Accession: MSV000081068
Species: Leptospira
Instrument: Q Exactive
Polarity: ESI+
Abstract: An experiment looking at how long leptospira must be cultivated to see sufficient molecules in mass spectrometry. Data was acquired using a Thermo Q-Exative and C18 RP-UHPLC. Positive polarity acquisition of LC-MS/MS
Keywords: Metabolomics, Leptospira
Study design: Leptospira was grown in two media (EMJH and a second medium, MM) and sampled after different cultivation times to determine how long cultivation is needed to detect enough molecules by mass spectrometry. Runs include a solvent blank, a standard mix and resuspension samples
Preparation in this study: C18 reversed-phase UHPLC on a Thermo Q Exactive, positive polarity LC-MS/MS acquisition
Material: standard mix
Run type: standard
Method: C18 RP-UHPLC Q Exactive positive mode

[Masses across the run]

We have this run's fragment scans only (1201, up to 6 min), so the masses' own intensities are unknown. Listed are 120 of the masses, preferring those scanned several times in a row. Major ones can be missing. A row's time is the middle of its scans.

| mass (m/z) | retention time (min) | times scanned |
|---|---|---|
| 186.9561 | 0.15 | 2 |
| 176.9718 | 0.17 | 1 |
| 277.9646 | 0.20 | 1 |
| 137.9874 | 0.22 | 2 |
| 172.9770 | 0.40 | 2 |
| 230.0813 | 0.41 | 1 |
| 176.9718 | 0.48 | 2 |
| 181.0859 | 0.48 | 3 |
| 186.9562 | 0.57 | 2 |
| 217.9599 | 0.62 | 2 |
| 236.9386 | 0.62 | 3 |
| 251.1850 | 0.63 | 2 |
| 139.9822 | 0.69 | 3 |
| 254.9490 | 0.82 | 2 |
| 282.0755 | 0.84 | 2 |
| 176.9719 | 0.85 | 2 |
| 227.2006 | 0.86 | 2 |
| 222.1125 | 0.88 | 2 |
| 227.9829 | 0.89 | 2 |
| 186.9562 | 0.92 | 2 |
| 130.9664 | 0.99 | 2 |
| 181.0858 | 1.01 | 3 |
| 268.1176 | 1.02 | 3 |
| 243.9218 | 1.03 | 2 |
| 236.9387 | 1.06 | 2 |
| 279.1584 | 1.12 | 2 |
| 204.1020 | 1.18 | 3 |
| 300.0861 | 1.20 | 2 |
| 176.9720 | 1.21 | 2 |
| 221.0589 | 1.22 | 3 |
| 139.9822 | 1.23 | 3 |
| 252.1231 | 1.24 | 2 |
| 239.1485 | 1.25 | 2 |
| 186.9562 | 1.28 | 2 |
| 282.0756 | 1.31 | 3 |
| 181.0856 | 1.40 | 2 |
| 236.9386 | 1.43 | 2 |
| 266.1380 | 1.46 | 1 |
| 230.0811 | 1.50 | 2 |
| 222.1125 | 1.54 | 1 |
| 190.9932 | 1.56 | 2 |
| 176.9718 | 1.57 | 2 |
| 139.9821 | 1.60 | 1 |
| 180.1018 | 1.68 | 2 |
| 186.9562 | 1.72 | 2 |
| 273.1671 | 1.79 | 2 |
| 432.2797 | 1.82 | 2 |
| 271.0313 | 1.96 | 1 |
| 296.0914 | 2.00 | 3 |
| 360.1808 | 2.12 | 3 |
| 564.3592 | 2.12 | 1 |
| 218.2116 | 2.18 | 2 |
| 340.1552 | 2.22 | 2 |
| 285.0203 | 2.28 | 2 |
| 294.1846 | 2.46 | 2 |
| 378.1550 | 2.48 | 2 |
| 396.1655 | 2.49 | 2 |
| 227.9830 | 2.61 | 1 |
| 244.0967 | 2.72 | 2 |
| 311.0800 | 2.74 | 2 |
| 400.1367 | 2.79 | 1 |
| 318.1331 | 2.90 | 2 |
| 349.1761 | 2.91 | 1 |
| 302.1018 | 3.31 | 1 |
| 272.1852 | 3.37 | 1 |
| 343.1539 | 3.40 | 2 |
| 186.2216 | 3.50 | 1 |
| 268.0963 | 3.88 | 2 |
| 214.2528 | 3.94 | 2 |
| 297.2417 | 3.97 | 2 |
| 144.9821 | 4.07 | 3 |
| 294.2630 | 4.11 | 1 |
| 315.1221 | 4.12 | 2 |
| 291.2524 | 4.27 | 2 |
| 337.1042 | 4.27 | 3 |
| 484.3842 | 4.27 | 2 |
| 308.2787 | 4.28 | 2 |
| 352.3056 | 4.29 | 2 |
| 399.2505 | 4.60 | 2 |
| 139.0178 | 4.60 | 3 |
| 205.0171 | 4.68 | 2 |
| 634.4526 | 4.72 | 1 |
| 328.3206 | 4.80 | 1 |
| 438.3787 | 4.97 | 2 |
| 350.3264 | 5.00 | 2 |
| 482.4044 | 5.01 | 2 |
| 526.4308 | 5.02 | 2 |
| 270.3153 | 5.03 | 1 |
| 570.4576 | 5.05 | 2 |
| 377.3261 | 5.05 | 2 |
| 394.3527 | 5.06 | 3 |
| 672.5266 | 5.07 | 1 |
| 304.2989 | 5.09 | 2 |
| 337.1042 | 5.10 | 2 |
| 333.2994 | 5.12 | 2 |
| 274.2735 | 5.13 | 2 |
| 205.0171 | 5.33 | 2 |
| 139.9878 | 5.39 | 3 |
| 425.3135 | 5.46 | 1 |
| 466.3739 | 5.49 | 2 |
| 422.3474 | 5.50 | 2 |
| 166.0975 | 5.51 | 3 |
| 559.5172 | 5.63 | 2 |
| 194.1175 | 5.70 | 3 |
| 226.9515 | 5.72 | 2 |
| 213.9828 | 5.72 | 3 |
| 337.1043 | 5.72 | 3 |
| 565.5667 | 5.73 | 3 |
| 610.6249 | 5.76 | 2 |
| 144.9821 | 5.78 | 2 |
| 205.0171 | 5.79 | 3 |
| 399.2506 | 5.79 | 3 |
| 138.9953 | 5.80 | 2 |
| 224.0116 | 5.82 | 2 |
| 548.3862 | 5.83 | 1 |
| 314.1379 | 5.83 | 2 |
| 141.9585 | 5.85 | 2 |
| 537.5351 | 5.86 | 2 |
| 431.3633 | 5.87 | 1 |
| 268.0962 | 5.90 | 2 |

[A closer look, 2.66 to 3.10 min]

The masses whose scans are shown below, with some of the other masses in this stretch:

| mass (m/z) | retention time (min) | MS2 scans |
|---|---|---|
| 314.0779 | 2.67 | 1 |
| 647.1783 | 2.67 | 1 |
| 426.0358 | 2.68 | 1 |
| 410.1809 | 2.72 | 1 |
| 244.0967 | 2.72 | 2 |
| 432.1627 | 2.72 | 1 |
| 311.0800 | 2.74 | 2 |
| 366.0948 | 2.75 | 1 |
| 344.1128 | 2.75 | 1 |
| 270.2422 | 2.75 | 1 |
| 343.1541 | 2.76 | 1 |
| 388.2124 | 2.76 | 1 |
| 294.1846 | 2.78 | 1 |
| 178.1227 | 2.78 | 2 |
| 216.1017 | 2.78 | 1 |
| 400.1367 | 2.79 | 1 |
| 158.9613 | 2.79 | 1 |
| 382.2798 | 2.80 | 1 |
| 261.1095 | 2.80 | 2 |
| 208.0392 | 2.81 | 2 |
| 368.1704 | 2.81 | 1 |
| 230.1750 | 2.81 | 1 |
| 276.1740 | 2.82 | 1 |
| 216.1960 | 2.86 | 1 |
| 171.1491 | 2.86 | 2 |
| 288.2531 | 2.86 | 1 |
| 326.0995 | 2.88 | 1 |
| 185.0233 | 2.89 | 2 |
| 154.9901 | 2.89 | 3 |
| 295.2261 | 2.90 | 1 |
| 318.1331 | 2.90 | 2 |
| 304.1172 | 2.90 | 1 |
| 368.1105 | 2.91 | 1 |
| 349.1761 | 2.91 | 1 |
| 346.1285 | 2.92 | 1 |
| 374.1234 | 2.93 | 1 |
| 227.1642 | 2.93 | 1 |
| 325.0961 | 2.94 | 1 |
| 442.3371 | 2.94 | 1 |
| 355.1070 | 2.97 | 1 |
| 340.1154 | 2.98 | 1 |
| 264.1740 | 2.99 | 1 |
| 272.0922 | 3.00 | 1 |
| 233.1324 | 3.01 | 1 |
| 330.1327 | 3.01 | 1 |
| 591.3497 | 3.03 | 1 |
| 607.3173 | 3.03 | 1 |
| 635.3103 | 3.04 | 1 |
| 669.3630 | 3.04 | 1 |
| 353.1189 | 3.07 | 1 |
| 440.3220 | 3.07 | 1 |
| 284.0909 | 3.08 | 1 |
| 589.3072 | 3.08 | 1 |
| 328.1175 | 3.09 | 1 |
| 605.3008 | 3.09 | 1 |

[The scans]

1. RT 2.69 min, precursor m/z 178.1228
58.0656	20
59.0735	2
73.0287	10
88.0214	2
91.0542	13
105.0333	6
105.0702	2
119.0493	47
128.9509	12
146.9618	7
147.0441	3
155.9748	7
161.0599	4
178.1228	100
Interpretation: [M]+ of C11H16NO, probably trimethyl(phenacyl)azanium, C[N+](C)(C)CC(=O)c1ccccc1. (p = 0.75).
Peak formulas, by exact mass:
- 58.0656 = C3H8N+ dimethyliminium
- 91.0542 = C7H7+ (C4H9NO lost)
- 105.0333 = C7H5O+ benzoyl
- 119.0493 = C8H7O+ (C3H9N lost)
- 178.1228 = C11H16NO+ precursor
Structure candidates for C11H16NO [M]+, most likely first:
- trimethyl(phenacyl)azanium, C[N+](C)(C)CC(=O)c1ccccc1 (0.75)
- none of these (0.25)

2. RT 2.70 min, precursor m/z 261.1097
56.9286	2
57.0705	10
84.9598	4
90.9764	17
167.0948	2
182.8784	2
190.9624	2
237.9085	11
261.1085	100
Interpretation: The ion is C13H18NaO4+. Another ion of the same compound would help confirm this.

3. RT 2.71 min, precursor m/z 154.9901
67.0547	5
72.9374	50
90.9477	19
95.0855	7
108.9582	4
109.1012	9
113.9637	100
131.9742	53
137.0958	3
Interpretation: Reads as inorganic or metal-containing ion. (p = 0.80)

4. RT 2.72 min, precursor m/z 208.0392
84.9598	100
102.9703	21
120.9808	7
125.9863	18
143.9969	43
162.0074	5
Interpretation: Probably not a sample metabolite as such: calcium adduct ion, CaC7H10N3O2+. (p = 0.80)

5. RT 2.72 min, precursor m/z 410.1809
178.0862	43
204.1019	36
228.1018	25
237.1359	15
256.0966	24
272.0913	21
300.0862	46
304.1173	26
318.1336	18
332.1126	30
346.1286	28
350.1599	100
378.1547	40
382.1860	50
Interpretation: C20H28NO8+; most likely C20H27NO8 as [M+H]+. No structure assigned. (p = 0.85).
Peak formulas, by exact mass:
- 178.0862 = C10H12NO2+
- 204.1019 = C12H14NO2+
- 228.1018 = C14H14NO2+
- 237.1359 = C13H19NO3+•
- 304.1173 = C16H18NO5+
- 318.1336 = C17H20NO5+ (C3H8O3 lost)
- 332.1126 = C17H18NO6+
- 346.1286 = C18H20NO6+
- 350.1599 = C18H24NO6+ (C2H4O2 lost)
- 378.1547 = C19H24NO7+ (CH4O lost)
- 382.1860 = C19H28NO7+ (CO lost)

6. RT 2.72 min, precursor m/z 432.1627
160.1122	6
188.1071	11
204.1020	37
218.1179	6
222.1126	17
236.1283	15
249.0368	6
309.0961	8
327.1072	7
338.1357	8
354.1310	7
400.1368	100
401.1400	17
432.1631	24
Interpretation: Elutes with scan 5, and the two masses fit one molecule, C20H27NO8, as [M+H]+ there and [M+Na]+ here. So this ion is probably C20H27NNaO8+.
Peak formulas, by exact mass:
- 160.1122 = C11H14N+
- 188.1071 = C12H14NO+
- 204.1020 = C12H14NO2+
- 218.1179 = C13H16NO2+
- 222.1126 = C12H16NO3+
- 236.1283 = C13H18NO3+
- 249.0368 = C10H10NaO6+
- 327.1072 = C15H19O8+
- 338.1357 = C18H21NNaO4+ (C2H6O4 lost)
- 354.1310 = C18H21NNaO5+ (C2H6O3 lost)
- 400.1368 = C19H23NNaO7+ (CH4O lost)
- 432.1631 = C20H27NNaO8+ precursor

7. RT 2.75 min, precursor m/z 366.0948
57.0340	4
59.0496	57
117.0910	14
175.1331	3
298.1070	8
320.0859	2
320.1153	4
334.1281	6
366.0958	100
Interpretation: Tentative formulas, best first: C12H20N3O8S+ 0.11. By mass alone: 59.0496 C3H7O+, 57.0340 C3H5O+.

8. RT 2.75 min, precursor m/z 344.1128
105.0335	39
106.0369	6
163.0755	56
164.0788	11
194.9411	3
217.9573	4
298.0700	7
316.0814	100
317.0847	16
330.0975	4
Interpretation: Tentative formulas, best first: C18H18NO6+ 0.88. Top candidate: [M+H]+ of C18H17NO6. Assuming C18H18NO6+: fragments: 330.0975 C17H16NO6+, 316.0814 C16H14NO6+, 298.0700 C16H12NO5+, 163.0755 C10H11O2+, 105.0335 C7H5O+. Neutral losses: C2H4 to 316.0814.

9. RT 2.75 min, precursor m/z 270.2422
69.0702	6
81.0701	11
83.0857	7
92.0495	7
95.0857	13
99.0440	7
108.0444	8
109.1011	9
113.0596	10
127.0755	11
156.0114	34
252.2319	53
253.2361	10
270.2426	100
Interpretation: The ion is C16H32NO2+. (p = 0.97).
Peak formulas, by exact mass:
- 69.0702 = C5H9+
- 81.0701 = C6H9+
- 83.0857 = C6H11+
- 92.0495 = C6H6N+
- 95.0857 = C7H11+
- 99.0440 = C5H7O2+
- 109.1011 = C8H13+
- 113.0596 = C6H9O2+
- 127.0755 = C7H11O2+
- 252.2319 = C16H30NO+ (H2O lost)
- 270.2426 = C16H32NO2+ precursor

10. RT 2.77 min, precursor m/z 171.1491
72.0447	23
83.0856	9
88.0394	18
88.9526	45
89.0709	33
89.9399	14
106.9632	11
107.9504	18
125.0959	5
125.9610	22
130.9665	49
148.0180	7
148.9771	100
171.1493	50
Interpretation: Best ion formula, uncertain: C9H19N2O+. This scan alone may not settle the call. Some main peaks are unassigned, so the spectrum may be mixed.

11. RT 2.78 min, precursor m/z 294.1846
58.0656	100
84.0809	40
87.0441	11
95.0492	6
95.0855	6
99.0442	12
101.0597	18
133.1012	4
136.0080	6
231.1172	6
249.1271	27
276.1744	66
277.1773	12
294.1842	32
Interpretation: [M+H]+ of C20H23NO; best candidate, uncertain: E-10-Hydroxyamitriptyline, CN(C)CCC=C1c2ccccc2CC(O)c2ccccc21. (p = 0.66). Class: Dibenzocycloheptenes.
Peak formulas, by exact mass:
- 58.0656 = C3H8N+
- 84.0809 = C5H10N+
- 95.0492 = C6H7O+
- 95.0855 = C7H11+
- 133.1012 = C10H13+
- 231.1172 = C18H15+
- 249.1271 = C18H17O+ (C2H7N lost)
- 276.1744 = C20H22N+ (H2O lost)
- 294.1842 = C20H24NO+ precursor
Structure candidates for C20H23NO [M+H]+, most likely first:
- E-10-Hydroxyamitriptyline, CN(C)CCC=C1c2ccccc2CC(O)c2ccccc21 (0.66)
- CN(C)CCCC1(O)c2ccccc2C=Cc2ccccc21 (0.07)
- none of these (0.27)

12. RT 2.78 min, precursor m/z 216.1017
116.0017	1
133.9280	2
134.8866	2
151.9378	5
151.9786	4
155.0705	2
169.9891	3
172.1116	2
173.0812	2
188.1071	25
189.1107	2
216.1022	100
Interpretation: Best ion formula, uncertain: C13H14NO2+. (p = 0.53).
Peak formulas, by exact mass:
- 172.1116 = C12H14N+ (CO2 lost)
- 188.1071 = C12H14NO+ (CO lost)
- 216.1022 = C13H14NO2+ precursor

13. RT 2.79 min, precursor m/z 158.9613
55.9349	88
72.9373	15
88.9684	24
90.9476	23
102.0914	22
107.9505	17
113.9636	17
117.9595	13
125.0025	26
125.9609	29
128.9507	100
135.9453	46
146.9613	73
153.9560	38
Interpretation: Reads as salt cluster ion. (p = 0.80)

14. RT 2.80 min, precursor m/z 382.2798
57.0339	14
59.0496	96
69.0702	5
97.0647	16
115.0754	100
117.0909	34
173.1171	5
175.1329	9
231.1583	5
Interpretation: C18H40NO7+; most likely C18H36O7 as [M+NH4]+. No structure assigned. (p = 0.98). Class: Organooxygen compounds.
Peak formulas, by exact mass:
- 57.0339 = C3H5O+
- 59.0496 = C3H7O+
- 69.0702 = C5H9+
- 97.0647 = C6H9O+
- 115.0754 = C6H11O2+
- 117.0909 = C6H13O2+
- 173.1171 = C9H17O3+
- 175.1329 = C9H19O3+

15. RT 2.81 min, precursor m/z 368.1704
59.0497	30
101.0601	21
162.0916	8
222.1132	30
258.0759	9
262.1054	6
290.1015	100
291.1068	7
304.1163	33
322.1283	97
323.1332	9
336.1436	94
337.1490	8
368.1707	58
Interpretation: C18H26NO7+; most likely C18H25NO7 as [M+H]+. No structure assigned. (p = 0.75).
Peak formulas, by exact mass:
- 59.0497 = C3H7O+
- 101.0601 = C5H9O2+
- 162.0916 = C10H12NO+
- 222.1132 = C12H16NO3+
- 290.1015 = C15H16NO5+
- 322.1283 = C16H20NO6+ (C2H6O lost)
- 336.1436 = C17H22NO6+ (CH4O lost)
- 368.1707 = C18H26NO7+ precursor

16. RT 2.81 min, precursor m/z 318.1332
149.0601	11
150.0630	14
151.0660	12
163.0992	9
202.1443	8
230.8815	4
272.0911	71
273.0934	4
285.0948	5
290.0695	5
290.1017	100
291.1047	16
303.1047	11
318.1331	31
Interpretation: C17H20NO5+; most likely C17H19NO5 as [M+H]+. No structure assigned. This scan alone may not settle the call. (p = 0.80).
Peak formulas, by exact mass:
- 149.0601 = C9H9O2+
- 272.0911 = C15H14NO4+ (C2H6O lost)
- 290.1017 = C15H16NO5+ (C2H4 lost)
- 318.1331 = C17H20NO5+ precursor

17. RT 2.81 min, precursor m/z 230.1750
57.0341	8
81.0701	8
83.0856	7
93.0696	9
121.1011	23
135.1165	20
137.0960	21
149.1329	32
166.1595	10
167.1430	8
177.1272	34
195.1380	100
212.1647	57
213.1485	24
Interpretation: The ion is C12H24NO3+. (p = 1.00).
Peak formulas, by exact mass:
- 57.0341 = C3H5O+
- 81.0701 = C6H9+
- 83.0856 = C6H11+
- 93.0696 = C7H9+
- 121.1011 = C9H13+
- 135.1165 = C10H15+
- 137.0960 = C9H13O+
- 149.1329 = C11H17+
- 166.1595 = C11H20N+ (CH2O2 + H2O lost)
- 167.1430 = C11H19O+ (CH5NO2 lost)
- 177.1272 = C12H17O+ (2 H2O + NH3 lost)
- 195.1380 = C12H19O2+ (H2O + NH3 lost)
- 212.1647 = C12H22NO2+ (H2O lost)
- 213.1485 = C12H21O3+ (NH3 lost)

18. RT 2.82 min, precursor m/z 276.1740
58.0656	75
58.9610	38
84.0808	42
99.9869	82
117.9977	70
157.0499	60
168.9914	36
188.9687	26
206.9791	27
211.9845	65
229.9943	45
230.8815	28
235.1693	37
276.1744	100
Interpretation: Best ion formula, uncertain: C20H22N+. Some main peaks are unassigned, so the spectrum may be mixed.

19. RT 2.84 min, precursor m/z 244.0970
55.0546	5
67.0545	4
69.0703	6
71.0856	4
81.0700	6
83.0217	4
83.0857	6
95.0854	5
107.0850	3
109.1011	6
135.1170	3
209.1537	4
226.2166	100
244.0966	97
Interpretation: Best ion formula, uncertain: C14H14NO3+. May be an in-source fragment.

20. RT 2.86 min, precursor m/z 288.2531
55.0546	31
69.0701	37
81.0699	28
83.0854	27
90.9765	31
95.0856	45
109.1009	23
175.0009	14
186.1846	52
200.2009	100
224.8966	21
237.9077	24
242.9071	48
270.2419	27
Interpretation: The ion is C16H34NO3+. (p = 0.98).
Peak formulas, by exact mass:
- 55.0546 = C4H7+
- 69.0701 = C5H9+
- 81.0699 = C6H9+
- 83.0854 = C6H11+
- 95.0856 = C7H11+
- 109.1009 = C8H13+
- 186.1846 = C11H24NO+
- 200.2009 = C12H26NO+ (C4H8O2 lost)
- 270.2419 = C16H32NO2+ (H2O lost)

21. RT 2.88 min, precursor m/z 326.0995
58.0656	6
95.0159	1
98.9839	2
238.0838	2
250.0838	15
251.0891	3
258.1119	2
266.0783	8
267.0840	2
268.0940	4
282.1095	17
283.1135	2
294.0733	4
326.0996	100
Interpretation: C16H17NNaO5+; most likely C16H17NO5 as [M+Na]+. No structure assigned. (p = 0.77).
Peak formulas, by exact mass:
- 58.0656 = C3H8N+
- 238.0838 = C13H13NNaO2+ (C3H4O3 lost)
- 250.0838 = C14H13NNaO2+ (C2H4O3 lost)
- 258.1119 = C15H16NO3+ (CHNaO2 lost)
- 266.0783 = C14H13NNaO3+ (C2H4O2 lost)
- 268.0940 = C14H15NNaO3+ (C2H2O2 lost)
- 282.1095 = C15H17NNaO3+ (CO2 lost)
- 294.0733 = C15H13NNaO4+ (CH4O lost)
- 326.0996 = C16H17NNaO5+ precursor

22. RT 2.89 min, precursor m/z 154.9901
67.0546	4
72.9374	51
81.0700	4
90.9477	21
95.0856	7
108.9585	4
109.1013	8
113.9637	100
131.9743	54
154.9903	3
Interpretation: Reads as inorganic or metal-containing ion. (p = 0.80)

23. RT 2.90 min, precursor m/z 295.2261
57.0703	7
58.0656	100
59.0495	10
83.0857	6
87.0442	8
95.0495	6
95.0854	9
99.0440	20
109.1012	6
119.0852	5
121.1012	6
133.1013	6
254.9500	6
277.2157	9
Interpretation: Best ion formula, uncertain: C18H31O3+. Some main peaks are unassigned, so the spectrum may be mixed.

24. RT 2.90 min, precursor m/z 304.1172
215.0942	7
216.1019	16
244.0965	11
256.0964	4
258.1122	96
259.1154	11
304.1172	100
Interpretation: Elutes with scan 21, and the two masses fit one molecule, C16H17NO5, as [M+Na]+ there and [M+H]+ here. That would make the ion C16H18NO5+.
Peak formulas, by exact mass:
- 216.1019 = C13H14NO2+ (C3H4O3 lost)
- 244.0965 = C14H14NO3+ (C2H4O2 lost)
- 256.0964 = C15H14NO3+ (CH4O2 lost)
- 258.1122 = C15H16NO3+ (CH2O2 lost)
- 304.1172 = C16H18NO5+ precursor

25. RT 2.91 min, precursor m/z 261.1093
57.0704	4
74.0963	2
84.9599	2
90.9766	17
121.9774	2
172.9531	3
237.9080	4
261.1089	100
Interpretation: The ion is C13H18NaO4+. Another ion of the same compound would help confirm this.

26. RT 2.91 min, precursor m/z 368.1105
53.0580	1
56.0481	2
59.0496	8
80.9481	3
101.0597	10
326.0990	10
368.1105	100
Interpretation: Best ion formula, uncertain: C18H19NNaO6+. (p = 0.73).
Peak formulas, by exact mass:
- 59.0496 = C3H7O+
- 101.0597 = C5H9O2+
- 326.0990 = C16H17NNaO5+ (C2H2O lost)
- 368.1105 = C18H19NNaO6+ precursor
Structure candidates for C18H19NO6 [M+Na]+, most likely first:
- COc1cc(OC)c(C2CC(=O)Oc3cc(C)[nH]c(=O)c32)cc1OC (0.26)
- COc1cc(OC)c(C2CC(=O)Oc3cc(C)[nH]c(=O)c32)c(OC)c1 (0.14)
- COc1cc(C2CC(=O)Oc3cc(C)[nH]c(=O)c32)cc(OC)c1OC (0.07)
- COc1ccc(C2CC(=O)Oc3cc(C)[nH]c(=O)c32)c(OC)c1OC (0.05)
- none of these (0.48)

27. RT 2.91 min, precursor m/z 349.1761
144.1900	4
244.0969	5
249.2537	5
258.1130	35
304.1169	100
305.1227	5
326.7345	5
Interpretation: Tentative formulas, best first: C18H25N2O5+ 0.17. Neutral losses: C3H9NO2 to 258.1130.

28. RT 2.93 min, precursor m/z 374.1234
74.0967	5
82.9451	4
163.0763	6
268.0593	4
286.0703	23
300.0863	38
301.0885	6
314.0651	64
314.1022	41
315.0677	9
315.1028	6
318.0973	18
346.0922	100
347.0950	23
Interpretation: Best ion formula, uncertain: C19H20NO7+. (p = 0.82).
Peak formulas, by exact mass:
- 74.0967 = C4H12N+
- 163.0763 = C10H11O2+
- 286.0703 = C15H12NO5+ (C4H8O2 lost)
- 300.0863 = C16H14NO5+ (C3H6O2 lost)
- 314.0651 = C16H12NO6+ (C3H8O lost)
- 314.1022 = C17H16NO5+ (C2H4O2 lost)
- 318.0973 = C16H16NO6+ (C3H4O lost)
- 346.0922 = C17H16NO7+ (C2H4 lost)

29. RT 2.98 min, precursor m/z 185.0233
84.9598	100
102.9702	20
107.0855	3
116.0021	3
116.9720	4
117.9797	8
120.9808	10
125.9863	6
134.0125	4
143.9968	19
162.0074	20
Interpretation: Probably not a sample metabolite as such: calcium adduct ion, CaC5H9N2O3+. (p = 0.93)

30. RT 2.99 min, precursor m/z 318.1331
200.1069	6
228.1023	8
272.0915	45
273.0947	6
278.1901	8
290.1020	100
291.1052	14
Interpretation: C17H20NO5+; most likely C17H19NO5 as [M+H]+. No structure assigned. (p = 0.87).
Peak formulas, by exact mass:
- 200.1069 = C13H14NO+
- 228.1023 = C14H14NO2+ (C3H6O3 lost)
- 272.0915 = C15H14NO4+ (C2H6O lost)
- 290.1020 = C15H16NO5+ (C2H4 lost)

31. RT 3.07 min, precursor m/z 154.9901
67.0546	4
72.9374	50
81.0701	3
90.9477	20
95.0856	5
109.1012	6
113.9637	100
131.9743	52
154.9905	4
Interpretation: Reads as inorganic or metal-containing ion. (p = 0.80)

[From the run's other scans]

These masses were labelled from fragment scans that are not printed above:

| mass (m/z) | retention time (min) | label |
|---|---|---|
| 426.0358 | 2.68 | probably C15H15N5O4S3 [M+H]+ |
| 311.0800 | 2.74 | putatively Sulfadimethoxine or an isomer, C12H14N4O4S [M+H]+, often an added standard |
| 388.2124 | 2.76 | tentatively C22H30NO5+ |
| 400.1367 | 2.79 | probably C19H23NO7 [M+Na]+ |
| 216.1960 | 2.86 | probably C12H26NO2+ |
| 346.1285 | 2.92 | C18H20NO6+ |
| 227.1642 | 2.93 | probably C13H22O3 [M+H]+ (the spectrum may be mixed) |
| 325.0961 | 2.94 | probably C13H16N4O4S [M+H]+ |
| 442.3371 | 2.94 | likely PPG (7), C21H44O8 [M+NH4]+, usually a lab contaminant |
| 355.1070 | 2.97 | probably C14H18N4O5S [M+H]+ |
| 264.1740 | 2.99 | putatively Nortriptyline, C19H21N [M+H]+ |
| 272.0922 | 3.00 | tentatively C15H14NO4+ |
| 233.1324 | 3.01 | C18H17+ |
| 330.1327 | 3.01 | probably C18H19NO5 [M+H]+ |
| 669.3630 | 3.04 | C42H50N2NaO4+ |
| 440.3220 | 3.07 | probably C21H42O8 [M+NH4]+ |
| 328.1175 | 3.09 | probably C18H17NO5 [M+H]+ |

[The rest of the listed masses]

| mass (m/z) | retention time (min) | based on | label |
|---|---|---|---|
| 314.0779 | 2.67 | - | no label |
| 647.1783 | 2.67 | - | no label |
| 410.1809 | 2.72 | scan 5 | probably C20H27NO8 [M+H]+ |
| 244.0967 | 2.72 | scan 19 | tentatively C14H14NO3+ |
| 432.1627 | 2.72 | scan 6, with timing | probably [M+Na]+ of the molecule that gives 410.1809 (C20H27NO8) |
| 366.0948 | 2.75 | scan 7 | no label |
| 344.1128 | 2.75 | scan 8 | no label |
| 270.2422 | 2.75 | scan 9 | C16H32NO2+ |
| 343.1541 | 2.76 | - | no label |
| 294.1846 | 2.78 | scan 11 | tentatively E-10-Hydroxyamitriptyline, C20H23NO [M+H]+ |
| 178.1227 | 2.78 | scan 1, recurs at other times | likely trimethyl(phenacyl)azanium, C11H16NO [M]+ (perhaps background, or a peak's tail) |
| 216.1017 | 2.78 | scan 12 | tentatively C13H14NO2+ |
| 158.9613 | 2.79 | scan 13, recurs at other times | probably a salt cluster ion (perhaps background, or a peak's tail) |
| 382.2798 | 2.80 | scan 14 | probably C18H36O7 [M+NH4]+ |
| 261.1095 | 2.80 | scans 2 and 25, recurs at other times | probably C13H18NaO4+ (perhaps background, or a peak's tail) |
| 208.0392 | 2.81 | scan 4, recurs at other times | probably a calcium adduct ion (perhaps background, or a peak's tail) |
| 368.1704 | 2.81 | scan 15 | probably C18H25NO7 [M+H]+ |
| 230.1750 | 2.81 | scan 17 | C12H24NO3+ |
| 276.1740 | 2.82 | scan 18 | tentatively C20H22N+ (the spectrum may be mixed) |
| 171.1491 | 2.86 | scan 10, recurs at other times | tentatively C9H19N2O+ (the spectrum may be mixed) (perhaps background, or a peak's tail) |
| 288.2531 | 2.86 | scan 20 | C16H34NO3+ |
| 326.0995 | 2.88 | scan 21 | probably C16H17NO5 [M+Na]+ |
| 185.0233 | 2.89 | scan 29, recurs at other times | probably a calcium adduct ion (perhaps background, or a peak's tail) |
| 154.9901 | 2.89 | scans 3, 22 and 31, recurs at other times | probably an inorganic or metal-containing ion (perhaps background, or a peak's tail) |
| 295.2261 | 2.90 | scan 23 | tentatively C18H31O3+ (the spectrum may be mixed) |
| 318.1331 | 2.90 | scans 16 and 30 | probably C17H19NO5 [M+H]+ |
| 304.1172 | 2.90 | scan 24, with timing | probably [M+H]+ of the molecule that gives 326.0995 (C16H17NO5) |
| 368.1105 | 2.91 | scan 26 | tentatively C18H19NNaO6+ |
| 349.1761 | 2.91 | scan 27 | no label |
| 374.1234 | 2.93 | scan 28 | tentatively C19H20NO7+ |
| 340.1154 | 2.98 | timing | probably [M+Na]+ of the molecule that gives 318.1331 (C17H19NO5) |
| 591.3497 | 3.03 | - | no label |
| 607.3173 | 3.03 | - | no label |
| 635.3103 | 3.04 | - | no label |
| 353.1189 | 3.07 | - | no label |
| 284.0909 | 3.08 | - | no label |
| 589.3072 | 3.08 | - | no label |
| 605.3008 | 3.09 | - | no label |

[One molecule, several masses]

- At 2.72 min, 2 masses probably come from one molecule, C20H27NO8: 410.1809 [M+H]+ and 432.1627 [M+Na]+.
- At 2.88 min, 2 masses probably come from one molecule, C16H17NO5: 326.0995 [M+Na]+ and 304.1172 [M+H]+.
- At 2.90 min, 2 masses probably come from one molecule, C17H19NO5: 318.1331 [M+H]+ and 340.1154 [M+Na]+.